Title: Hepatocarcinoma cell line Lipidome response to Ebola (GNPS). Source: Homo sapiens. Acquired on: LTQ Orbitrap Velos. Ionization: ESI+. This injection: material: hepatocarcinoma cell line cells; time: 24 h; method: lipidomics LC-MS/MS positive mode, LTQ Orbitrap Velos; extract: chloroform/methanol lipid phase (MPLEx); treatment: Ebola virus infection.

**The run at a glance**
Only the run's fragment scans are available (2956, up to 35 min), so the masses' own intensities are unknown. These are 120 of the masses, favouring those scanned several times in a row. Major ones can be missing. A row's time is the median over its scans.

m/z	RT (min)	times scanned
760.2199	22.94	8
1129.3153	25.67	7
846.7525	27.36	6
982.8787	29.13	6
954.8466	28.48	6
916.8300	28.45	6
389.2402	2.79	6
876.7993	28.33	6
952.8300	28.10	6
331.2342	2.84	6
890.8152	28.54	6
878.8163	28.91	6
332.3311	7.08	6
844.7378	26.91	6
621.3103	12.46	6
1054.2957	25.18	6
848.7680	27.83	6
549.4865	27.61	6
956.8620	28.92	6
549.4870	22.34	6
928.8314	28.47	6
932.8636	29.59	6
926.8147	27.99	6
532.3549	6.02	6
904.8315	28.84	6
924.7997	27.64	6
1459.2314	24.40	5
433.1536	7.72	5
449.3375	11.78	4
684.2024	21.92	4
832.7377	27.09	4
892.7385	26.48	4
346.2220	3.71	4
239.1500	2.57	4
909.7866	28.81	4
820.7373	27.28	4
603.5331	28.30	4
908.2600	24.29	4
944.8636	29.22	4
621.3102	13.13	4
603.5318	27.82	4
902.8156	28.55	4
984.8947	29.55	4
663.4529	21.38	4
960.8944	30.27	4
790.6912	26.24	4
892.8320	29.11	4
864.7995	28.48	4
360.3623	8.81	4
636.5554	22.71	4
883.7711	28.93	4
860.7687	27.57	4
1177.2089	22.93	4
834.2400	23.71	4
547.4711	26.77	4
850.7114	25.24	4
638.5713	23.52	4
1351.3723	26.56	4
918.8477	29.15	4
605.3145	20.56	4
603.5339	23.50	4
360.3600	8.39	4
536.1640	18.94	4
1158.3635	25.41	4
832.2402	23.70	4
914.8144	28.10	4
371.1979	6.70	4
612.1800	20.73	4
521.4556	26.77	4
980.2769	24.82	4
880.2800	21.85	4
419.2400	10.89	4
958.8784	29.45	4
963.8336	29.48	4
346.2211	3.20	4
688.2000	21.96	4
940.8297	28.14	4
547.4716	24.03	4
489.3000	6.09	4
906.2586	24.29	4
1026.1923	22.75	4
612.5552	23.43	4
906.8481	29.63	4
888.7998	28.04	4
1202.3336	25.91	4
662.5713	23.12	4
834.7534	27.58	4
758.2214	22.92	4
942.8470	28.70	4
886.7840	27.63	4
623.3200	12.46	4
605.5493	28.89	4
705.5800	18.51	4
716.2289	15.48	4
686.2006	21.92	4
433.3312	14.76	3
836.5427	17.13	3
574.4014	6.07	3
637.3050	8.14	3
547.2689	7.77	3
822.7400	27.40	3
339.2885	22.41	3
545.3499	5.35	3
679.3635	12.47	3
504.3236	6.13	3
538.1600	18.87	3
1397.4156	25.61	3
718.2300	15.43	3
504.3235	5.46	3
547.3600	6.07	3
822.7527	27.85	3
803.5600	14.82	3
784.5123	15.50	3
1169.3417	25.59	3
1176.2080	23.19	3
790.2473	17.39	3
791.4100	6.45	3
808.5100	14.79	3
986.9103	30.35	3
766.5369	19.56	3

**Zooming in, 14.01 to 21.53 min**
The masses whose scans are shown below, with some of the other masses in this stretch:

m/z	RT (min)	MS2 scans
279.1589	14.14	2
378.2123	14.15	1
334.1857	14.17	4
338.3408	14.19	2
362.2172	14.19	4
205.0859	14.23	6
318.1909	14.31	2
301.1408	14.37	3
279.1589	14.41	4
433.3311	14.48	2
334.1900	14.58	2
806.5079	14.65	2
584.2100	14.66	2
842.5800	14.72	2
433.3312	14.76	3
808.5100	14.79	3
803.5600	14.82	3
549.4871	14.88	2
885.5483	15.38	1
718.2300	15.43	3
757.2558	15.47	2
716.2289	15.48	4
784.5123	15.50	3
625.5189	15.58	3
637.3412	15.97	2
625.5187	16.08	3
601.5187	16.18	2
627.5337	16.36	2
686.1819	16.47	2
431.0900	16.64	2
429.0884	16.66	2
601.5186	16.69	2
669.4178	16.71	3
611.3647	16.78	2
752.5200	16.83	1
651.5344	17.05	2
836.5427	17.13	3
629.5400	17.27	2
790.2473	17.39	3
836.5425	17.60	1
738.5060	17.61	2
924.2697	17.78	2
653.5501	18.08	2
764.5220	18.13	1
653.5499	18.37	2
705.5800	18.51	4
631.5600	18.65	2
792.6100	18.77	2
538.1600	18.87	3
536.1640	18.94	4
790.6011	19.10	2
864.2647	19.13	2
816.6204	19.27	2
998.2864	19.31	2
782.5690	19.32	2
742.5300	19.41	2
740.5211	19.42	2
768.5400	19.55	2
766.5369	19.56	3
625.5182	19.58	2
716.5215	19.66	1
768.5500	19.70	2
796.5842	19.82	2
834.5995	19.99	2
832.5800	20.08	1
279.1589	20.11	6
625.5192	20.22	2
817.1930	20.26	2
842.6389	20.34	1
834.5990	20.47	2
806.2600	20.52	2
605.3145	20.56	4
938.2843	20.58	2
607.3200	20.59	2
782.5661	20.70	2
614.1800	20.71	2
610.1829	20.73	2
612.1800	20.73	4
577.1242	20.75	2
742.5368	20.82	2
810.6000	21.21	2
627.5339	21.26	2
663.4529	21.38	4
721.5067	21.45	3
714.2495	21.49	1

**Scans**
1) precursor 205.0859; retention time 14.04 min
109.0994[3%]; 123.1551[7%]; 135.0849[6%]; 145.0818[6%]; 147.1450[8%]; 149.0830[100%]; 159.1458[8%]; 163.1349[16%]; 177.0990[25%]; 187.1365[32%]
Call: Ion formula probably C12H13O3+. A better scan would help confirm this. Some main peaks are unassigned, so the spectrum may be mixed.

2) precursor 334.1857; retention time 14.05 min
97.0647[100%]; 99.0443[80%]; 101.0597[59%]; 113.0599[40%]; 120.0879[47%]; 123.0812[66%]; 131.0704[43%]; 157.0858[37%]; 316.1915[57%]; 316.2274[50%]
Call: Ion formula probably C15H28NO7+. This spectrum alone may not be enough to confirm it. Confidence 0.82.
Peak formulas, by exact mass: 157.0858: C8H13O3+ | 131.0704: C6H11O3+ | 123.0812: C8H11O+ | 113.0599: C6H9O2+ | 101.0597: C5H9O2+ | 99.0443: C5H7O2+ | 97.0647: C6H9O+

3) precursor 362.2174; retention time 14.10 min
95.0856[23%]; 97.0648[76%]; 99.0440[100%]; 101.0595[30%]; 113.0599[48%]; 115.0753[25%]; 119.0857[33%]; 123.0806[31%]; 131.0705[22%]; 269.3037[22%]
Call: Likely formula C17H28O7 ([M+NH4]+, ion C17H32NO7+). Confidence 0.76.
Peak formulas, by exact mass: 131.0705: C6H11O3+ | 123.0806: C8H11O+ | 119.0857: C9H11+ | 115.0753: C6H11O2+ | 113.0599: C6H9O2+ | 101.0595: C5H9O2+ | 99.0440: C5H7O2+ | 97.0648: C6H9O+ | 95.0856: C7H11+

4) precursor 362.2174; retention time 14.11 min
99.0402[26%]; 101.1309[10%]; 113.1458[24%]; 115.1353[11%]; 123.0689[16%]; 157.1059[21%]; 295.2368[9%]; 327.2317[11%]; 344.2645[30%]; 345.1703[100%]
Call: The ion is C17H32NO7+. A better scan would help confirm this. Some main peaks are unassigned, so the spectrum may be mixed.

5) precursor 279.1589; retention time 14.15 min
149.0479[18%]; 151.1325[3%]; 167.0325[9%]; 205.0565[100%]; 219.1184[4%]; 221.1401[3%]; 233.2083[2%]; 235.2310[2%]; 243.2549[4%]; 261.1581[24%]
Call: The ion is C16H23O4+. A better scan would help confirm this. Some main peaks are unassigned, so the spectrum may be mixed.

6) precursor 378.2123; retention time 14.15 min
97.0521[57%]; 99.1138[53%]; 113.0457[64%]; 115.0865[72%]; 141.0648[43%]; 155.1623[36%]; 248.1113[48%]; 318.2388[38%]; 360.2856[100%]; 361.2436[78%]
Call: Fragments with one fitting formula: 115.0865 C5H11N2O+. No formula scored well. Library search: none.

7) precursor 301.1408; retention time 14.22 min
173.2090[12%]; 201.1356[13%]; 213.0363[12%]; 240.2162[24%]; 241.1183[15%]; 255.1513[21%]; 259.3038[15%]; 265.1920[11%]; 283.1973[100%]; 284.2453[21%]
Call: Ion formula probably C16H22NaO4+. Some main peaks are unassigned, so the spectrum may be mixed.

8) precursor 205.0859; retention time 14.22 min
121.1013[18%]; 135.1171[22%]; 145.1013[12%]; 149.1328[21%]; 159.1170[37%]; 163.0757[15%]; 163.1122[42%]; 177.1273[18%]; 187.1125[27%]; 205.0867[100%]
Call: Ion formula probably C12H13O3+. A better scan would help confirm this.

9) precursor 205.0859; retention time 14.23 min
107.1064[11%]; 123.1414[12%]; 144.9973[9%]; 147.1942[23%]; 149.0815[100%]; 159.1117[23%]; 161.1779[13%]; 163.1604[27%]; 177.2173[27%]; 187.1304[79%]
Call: Ion formula probably C12H13O3+. A better scan would help confirm this. Some main peaks are unassigned, so the spectrum may be mixed.

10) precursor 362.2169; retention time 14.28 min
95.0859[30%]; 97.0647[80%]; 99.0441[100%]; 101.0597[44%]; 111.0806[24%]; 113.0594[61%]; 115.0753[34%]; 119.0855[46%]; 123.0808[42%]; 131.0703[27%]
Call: Likely formula C17H28O7 ([M+NH4]+, ion C17H32NO7+). Confidence 0.77.
Peak formulas, by exact mass: 131.0703: C6H11O3+ | 123.0808: C8H11O+ | 119.0855: C9H11+ | 115.0753: C6H11O2+ | 113.0594: C6H9O2+ | 111.0806: C7H11O+ | 101.0597: C5H9O2+ | 99.0441: C5H7O2+ | 97.0647: C6H9O+ | 95.0859: C7H11+

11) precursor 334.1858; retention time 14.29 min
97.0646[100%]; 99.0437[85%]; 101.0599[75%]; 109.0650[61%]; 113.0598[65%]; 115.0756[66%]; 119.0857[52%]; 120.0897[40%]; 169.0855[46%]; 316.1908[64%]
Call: Formula candidates: C15H28NO7+ 0.51. Assuming C15H28NO7+: assigned product ions: 169.0855 C9H13O3+, 119.0857 C9H11+, 115.0756 C6H11O2+, 113.0598 C6H9O2+, 109.0650 C7H9O+, 101.0599 C5H9O2+, 99.0437 C5H7O2+, 97.0646 C6H9O+. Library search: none.

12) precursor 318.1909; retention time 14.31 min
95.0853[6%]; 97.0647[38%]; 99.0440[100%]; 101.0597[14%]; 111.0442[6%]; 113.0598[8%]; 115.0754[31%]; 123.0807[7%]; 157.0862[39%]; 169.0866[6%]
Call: Likely formula C15H24O6 ([M+NH4]+, ion C15H28NO6+). Confidence 0.88.
Structure candidates for C15H24O6 [M+NH4]+, most likely first: CC=COC1C(C2COC(C)(C)O2)OC2OC(C)(C)OC21 (0.11) | not listed (0.89)
Peak formulas, by exact mass: 169.0866: C9H13O3+ | 157.0862: C8H13O3+ | 123.0807: C8H11O+ | 115.0754: C6H11O2+ | 113.0598: C6H9O2+ | 111.0442: C6H7O2+ | 101.0597: C5H9O2+ | 99.0440: C5H7O2+ | 97.0647: C6H9O+ | 95.0853: C7H11+

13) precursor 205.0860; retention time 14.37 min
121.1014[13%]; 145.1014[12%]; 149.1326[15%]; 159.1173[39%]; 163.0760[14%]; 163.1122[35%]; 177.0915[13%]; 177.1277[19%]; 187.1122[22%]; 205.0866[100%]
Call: Ion formula probably C12H13O3+. A better scan would help confirm this.

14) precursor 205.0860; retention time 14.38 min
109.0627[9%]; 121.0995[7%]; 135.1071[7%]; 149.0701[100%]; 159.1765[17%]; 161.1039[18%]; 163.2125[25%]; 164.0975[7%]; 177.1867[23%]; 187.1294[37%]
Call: Ion formula probably C12H13O3+. A better scan would help confirm this. Some main peaks are unassigned, so the spectrum may be mixed.

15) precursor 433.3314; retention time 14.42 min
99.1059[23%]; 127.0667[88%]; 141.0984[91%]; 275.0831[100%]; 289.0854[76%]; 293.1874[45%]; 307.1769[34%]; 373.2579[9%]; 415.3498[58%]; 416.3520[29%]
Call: Ion formula probably C27H45O4+. A better scan would help confirm this. Some main peaks are unassigned, so the spectrum may be mixed.

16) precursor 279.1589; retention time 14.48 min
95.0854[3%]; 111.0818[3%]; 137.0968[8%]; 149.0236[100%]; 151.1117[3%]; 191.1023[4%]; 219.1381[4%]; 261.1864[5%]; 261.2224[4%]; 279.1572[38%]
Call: Likely formula C16H22O4 ([M+H]+, ion C16H23O4+). Confidence 0.95. Likely class: Benzene and substituted derivatives.
Peak formulas, by exact mass: 279.1572: precursor | 149.0236: C8H5O3+ | 137.0968: C9H13O+

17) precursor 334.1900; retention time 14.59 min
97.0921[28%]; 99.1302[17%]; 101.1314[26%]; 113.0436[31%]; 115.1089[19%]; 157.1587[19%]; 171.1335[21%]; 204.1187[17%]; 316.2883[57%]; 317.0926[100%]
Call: Fragments with one fitting formula: 157.1587 C10H21O+. No formula scored well. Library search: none.

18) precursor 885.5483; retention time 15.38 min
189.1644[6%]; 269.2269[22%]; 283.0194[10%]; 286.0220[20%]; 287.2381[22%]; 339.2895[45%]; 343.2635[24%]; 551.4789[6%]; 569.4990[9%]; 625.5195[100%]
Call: Likely formula C47H81O13P ([M+H]+, ion C47H82O13P+). Confidence 0.95. Likely class: Glycerophospholipids.
Peak formulas, by exact mass: 551.4789: C31H68O5P+ | 343.2635: C23H35O2+ | 339.2895: C21H39O3+ | 287.2381: C20H31O+ | 269.2269: C20H29+ | 189.1644: C14H21+

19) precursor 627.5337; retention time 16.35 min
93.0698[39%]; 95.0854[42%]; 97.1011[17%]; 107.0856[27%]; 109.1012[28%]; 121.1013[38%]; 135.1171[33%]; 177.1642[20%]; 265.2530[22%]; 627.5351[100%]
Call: Likely formula C41H72O5 ([M+H-H2O]+, ion C41H71O4+). Confidence 0.99.
Peak formulas, by exact mass: 627.5351: precursor | 265.2530: C18H33O+ | 177.1642: C13H21+ | 135.1171: C10H15+ | 121.1013: C9H13+ | 109.1012: C8H13+ | 107.0856: C8H11+ | 97.1011: C7H13+ | 95.0854: C7H11+ | 93.0698: C7H9+

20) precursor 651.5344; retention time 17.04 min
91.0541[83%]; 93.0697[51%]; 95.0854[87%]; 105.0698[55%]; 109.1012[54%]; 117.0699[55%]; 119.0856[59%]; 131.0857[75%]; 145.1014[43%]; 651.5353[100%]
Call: Likely formula C43H72O5 ([M+H-H2O]+, ion C43H71O4+). Confidence 0.95. Likely class: Glycerolipids.
Peak formulas, by exact mass: 651.5353: precursor | 145.1014: C11H13+ | 131.0857: C10H11+ | 119.0856: C9H11+ | 117.0699: C9H9+ | 109.1012: C8H13+ | 105.0698: C8H9+ | 95.0854: C7H11+ | 93.0697: C7H9+ | 91.0541: C7H7+

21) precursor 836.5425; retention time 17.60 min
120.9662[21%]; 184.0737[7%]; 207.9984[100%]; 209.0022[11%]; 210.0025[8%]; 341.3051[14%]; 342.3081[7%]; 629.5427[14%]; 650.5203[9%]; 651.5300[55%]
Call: Tentative: PS 40:6 (C46H78NO10P, [M+H]+). Only the total of carbons and double bonds is known.
Peak formulas, by exact mass: 341.3051: C21H41O3+ | 184.0737: C5H15NO4P+

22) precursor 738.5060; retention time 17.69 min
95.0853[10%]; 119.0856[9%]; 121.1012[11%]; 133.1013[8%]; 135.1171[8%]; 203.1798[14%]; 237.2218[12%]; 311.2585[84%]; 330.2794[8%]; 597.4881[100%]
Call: The ion is C41H73NO8P+. Confidence 1.00. Likely class: Glycerophospholipids.
Peak formulas, by exact mass: 597.4881: C39H65O4+ | 330.2794: C22H36NO+ | 311.2585: C19H35O3+ | 237.2218: C16H29O+ | 203.1798: C15H23+ | 135.1171: C10H15+ | 133.1013: C10H13+ | 121.1012: C9H13+ | 119.0856: C9H11+ | 95.0853: C7H11+

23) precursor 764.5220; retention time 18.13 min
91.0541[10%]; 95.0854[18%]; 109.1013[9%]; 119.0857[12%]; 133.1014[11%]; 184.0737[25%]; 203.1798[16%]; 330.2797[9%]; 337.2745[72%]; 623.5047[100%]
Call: The ion is C43H75NO8P+. Confidence 1.00. Likely class: Glycerophospholipids.
Peak formulas, by exact mass: 623.5047: C41H67O4+ | 337.2745: C21H37O3+ | 330.2797: C22H36NO+ | 203.1798: C15H23+ | 184.0737: C5H15NO4P+ | 133.1014: C10H13+ | 119.0857: C9H11+ | 109.1013: C8H13+ | 95.0854: C7H11+ | 91.0541: C7H7+

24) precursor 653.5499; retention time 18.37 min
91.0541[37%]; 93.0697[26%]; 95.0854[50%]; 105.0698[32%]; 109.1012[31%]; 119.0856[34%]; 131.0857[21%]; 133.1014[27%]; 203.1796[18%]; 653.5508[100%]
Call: The ion is C43H73O4+. Confidence 0.98. Likely class: Glycerolipids.
Peak formulas, by exact mass: 653.5508: precursor | 203.1796: C15H23+ | 133.1014: C10H13+ | 131.0857: C10H11+ | 119.0856: C9H11+ | 109.1012: C8H13+ | 105.0698: C8H9+ | 95.0854: C7H11+ | 93.0697: C7H9+ | 91.0541: C7H7+

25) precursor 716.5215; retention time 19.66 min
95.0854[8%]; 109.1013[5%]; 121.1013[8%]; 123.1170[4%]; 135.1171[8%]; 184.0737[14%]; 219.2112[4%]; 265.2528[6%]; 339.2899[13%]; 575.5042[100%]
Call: The ion is C39H75NO8P+. Confidence 1.00.
Peak formulas, by exact mass: 575.5042: C37H67O4+ | 339.2899: C21H39O3+ | 265.2528: C18H33O+ | 219.2112: C16H27+ | 184.0737: C5H15NO4P+ | 135.1171: C10H15+ | 123.1170: C9H15+ | 121.1013: C9H13+ | 109.1013: C8H13+ | 95.0854: C7H11+

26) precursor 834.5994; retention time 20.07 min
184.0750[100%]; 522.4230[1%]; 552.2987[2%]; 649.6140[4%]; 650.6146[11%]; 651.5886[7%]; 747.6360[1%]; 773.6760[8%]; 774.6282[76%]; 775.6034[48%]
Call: Level 3: PC 40:6 | C48H84NO8P | [M+H]+.
Peak formulas, by exact mass: 775.6034: C47H84O6P+ loss of CHNO2 | 649.6140: C42H81O4+ | 184.0750: C12H10NO+

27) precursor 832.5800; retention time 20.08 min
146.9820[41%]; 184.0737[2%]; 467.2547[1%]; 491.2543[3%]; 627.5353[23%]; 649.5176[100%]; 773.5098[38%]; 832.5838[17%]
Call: Likely formula C46H84NO8P ([M+Na]+, ion C46H84NNaO8P+). Confidence 0.96.
Peak formulas, by exact mass: 832.5838: precursor | 773.5098: C43H75NaO8P+ loss of C3H9N | 146.9820: C2H5NaO4P+

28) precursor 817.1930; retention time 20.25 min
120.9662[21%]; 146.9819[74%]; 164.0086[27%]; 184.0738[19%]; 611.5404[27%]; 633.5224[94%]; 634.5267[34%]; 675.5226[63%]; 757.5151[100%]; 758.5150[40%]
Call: No formula scored well. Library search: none.

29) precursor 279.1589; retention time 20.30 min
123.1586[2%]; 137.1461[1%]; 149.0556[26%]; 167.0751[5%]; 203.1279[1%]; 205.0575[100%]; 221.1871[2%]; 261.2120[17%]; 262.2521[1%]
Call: The ion is C16H23O4+. A better scan would help confirm this. Some main peaks are unassigned, so the spectrum may be mixed.

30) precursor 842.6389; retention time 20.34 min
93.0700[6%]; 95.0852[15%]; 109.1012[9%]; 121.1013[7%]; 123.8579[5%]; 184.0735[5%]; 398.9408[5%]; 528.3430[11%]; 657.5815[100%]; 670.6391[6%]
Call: Fragments with one fitting formula: 121.1013 C9H13+, 109.1012 C8H13+, 95.0852 C7H11+, 93.0700 C7H9+. No formula scored well. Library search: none.

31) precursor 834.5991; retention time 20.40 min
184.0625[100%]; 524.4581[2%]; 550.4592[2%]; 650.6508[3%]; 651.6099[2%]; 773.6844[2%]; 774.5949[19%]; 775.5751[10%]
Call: Ion formula probably C48H85NO8P+. Some main peaks are unassigned, so the spectrum may be mixed.

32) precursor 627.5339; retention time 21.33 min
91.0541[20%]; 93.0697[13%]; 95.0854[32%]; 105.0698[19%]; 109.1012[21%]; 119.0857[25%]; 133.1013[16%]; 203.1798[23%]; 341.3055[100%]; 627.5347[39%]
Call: Likely formula C41H72O5 ([M+H-H2O]+, ion C41H71O4+). Confidence 0.95. Likely class: Glycerolipids.
Peak formulas, by exact mass: 627.5347: precursor | 341.3055: C21H41O3+ | 203.1798: C15H23+ | 133.1013: C10H13+ | 119.0857: C9H11+ | 109.1012: C8H13+ | 105.0698: C8H9+ | 95.0854: C7H11+ | 93.0697: C7H9+ | 91.0541: C7H7+

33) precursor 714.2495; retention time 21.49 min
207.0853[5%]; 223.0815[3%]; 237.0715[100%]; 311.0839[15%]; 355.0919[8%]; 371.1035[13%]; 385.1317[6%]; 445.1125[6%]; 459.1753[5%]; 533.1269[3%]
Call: Formula candidates: C34H40N3O14+ 0.09. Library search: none.

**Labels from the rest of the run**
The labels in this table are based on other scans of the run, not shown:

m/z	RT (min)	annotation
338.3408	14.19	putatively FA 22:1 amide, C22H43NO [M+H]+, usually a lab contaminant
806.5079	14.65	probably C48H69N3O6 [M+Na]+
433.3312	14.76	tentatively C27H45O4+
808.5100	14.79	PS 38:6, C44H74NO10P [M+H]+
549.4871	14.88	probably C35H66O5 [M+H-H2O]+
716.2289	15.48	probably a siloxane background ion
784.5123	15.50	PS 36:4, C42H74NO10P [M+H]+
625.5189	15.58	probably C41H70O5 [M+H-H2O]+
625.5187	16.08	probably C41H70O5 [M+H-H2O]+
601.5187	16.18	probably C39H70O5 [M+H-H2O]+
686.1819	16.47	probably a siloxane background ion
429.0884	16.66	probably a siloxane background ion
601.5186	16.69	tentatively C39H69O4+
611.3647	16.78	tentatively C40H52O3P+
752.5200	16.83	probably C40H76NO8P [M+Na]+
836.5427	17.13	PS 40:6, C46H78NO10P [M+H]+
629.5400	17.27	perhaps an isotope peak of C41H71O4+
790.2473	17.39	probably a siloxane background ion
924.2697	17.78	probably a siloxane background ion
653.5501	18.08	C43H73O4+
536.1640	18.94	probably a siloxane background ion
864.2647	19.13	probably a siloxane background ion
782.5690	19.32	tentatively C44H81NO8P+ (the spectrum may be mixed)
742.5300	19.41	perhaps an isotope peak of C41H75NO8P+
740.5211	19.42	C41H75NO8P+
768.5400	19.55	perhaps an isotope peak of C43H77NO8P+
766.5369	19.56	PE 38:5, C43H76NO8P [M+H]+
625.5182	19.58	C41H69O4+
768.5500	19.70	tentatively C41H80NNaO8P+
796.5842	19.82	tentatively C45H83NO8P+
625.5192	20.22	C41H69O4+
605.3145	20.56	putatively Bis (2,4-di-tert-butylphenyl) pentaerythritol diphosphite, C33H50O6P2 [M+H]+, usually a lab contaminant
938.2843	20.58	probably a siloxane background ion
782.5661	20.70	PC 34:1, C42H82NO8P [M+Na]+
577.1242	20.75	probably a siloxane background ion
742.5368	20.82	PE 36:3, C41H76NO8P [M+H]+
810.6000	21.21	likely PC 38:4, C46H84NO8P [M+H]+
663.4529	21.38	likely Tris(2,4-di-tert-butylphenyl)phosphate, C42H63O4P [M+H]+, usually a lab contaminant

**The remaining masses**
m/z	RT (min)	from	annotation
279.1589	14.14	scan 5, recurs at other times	probably C16H23O4+ (the spectrum may be mixed) (perhaps background, or a peak's tail)
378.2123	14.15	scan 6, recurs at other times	no label (perhaps background, or a peak's tail)
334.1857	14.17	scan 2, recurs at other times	tentatively C15H28NO7+ (perhaps background, or a peak's tail)
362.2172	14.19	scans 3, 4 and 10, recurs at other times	probably C17H28O7 [M+NH4]+ (perhaps background, or a peak's tail)
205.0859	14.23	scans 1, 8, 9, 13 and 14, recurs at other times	tentatively C12H13O3+ (the spectrum may be mixed) (perhaps background, or a peak's tail)
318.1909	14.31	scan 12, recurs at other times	probably C15H24O6 [M+NH4]+ (perhaps background, or a peak's tail)
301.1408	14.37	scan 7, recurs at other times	tentatively C16H22NaO4+ (the spectrum may be mixed) (perhaps background, or a peak's tail)
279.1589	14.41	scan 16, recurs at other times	probably C16H22O4 [M+H]+ (perhaps background, or a peak's tail)
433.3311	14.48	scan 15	tentatively C27H45O4+ (the spectrum may be mixed)
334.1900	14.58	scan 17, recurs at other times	no label (perhaps background, or a peak's tail)
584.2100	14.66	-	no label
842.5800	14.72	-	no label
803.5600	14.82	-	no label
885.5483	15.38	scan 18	probably C47H81O13P [M+H]+
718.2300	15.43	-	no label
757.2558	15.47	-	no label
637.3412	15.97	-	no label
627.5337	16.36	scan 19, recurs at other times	probably C41H72O5 [M+H-H2O]+ (perhaps background, or a peak's tail)
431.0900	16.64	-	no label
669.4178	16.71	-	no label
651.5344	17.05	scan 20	probably C43H72O5 [M+H-H2O]+
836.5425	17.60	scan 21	tentatively PS 40:6 or an isomer, C46H78NO10P [M+H]+
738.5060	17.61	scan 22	C41H73NO8P+
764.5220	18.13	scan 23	C43H75NO8P+
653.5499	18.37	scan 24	C43H73O4+
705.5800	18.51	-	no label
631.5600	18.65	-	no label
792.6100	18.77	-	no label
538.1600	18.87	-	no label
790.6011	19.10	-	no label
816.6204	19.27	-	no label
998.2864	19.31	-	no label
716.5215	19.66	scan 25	C39H75NO8P+
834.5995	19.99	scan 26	PC 40:6, C48H84NO8P [M+H]+
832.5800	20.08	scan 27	probably C46H84NO8P [M+Na]+
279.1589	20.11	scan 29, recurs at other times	probably C16H23O4+ (the spectrum may be mixed) (perhaps background, or a peak's tail)
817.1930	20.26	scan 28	no label
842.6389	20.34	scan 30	no label
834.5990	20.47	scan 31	tentatively C48H85NO8P+ (the spectrum may be mixed)
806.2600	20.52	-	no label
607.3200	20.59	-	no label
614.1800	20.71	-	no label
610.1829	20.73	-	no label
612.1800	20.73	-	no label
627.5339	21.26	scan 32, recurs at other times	probably C41H72O5 [M+H-H2O]+ (perhaps background, or a peak's tail)
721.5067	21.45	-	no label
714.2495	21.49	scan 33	no label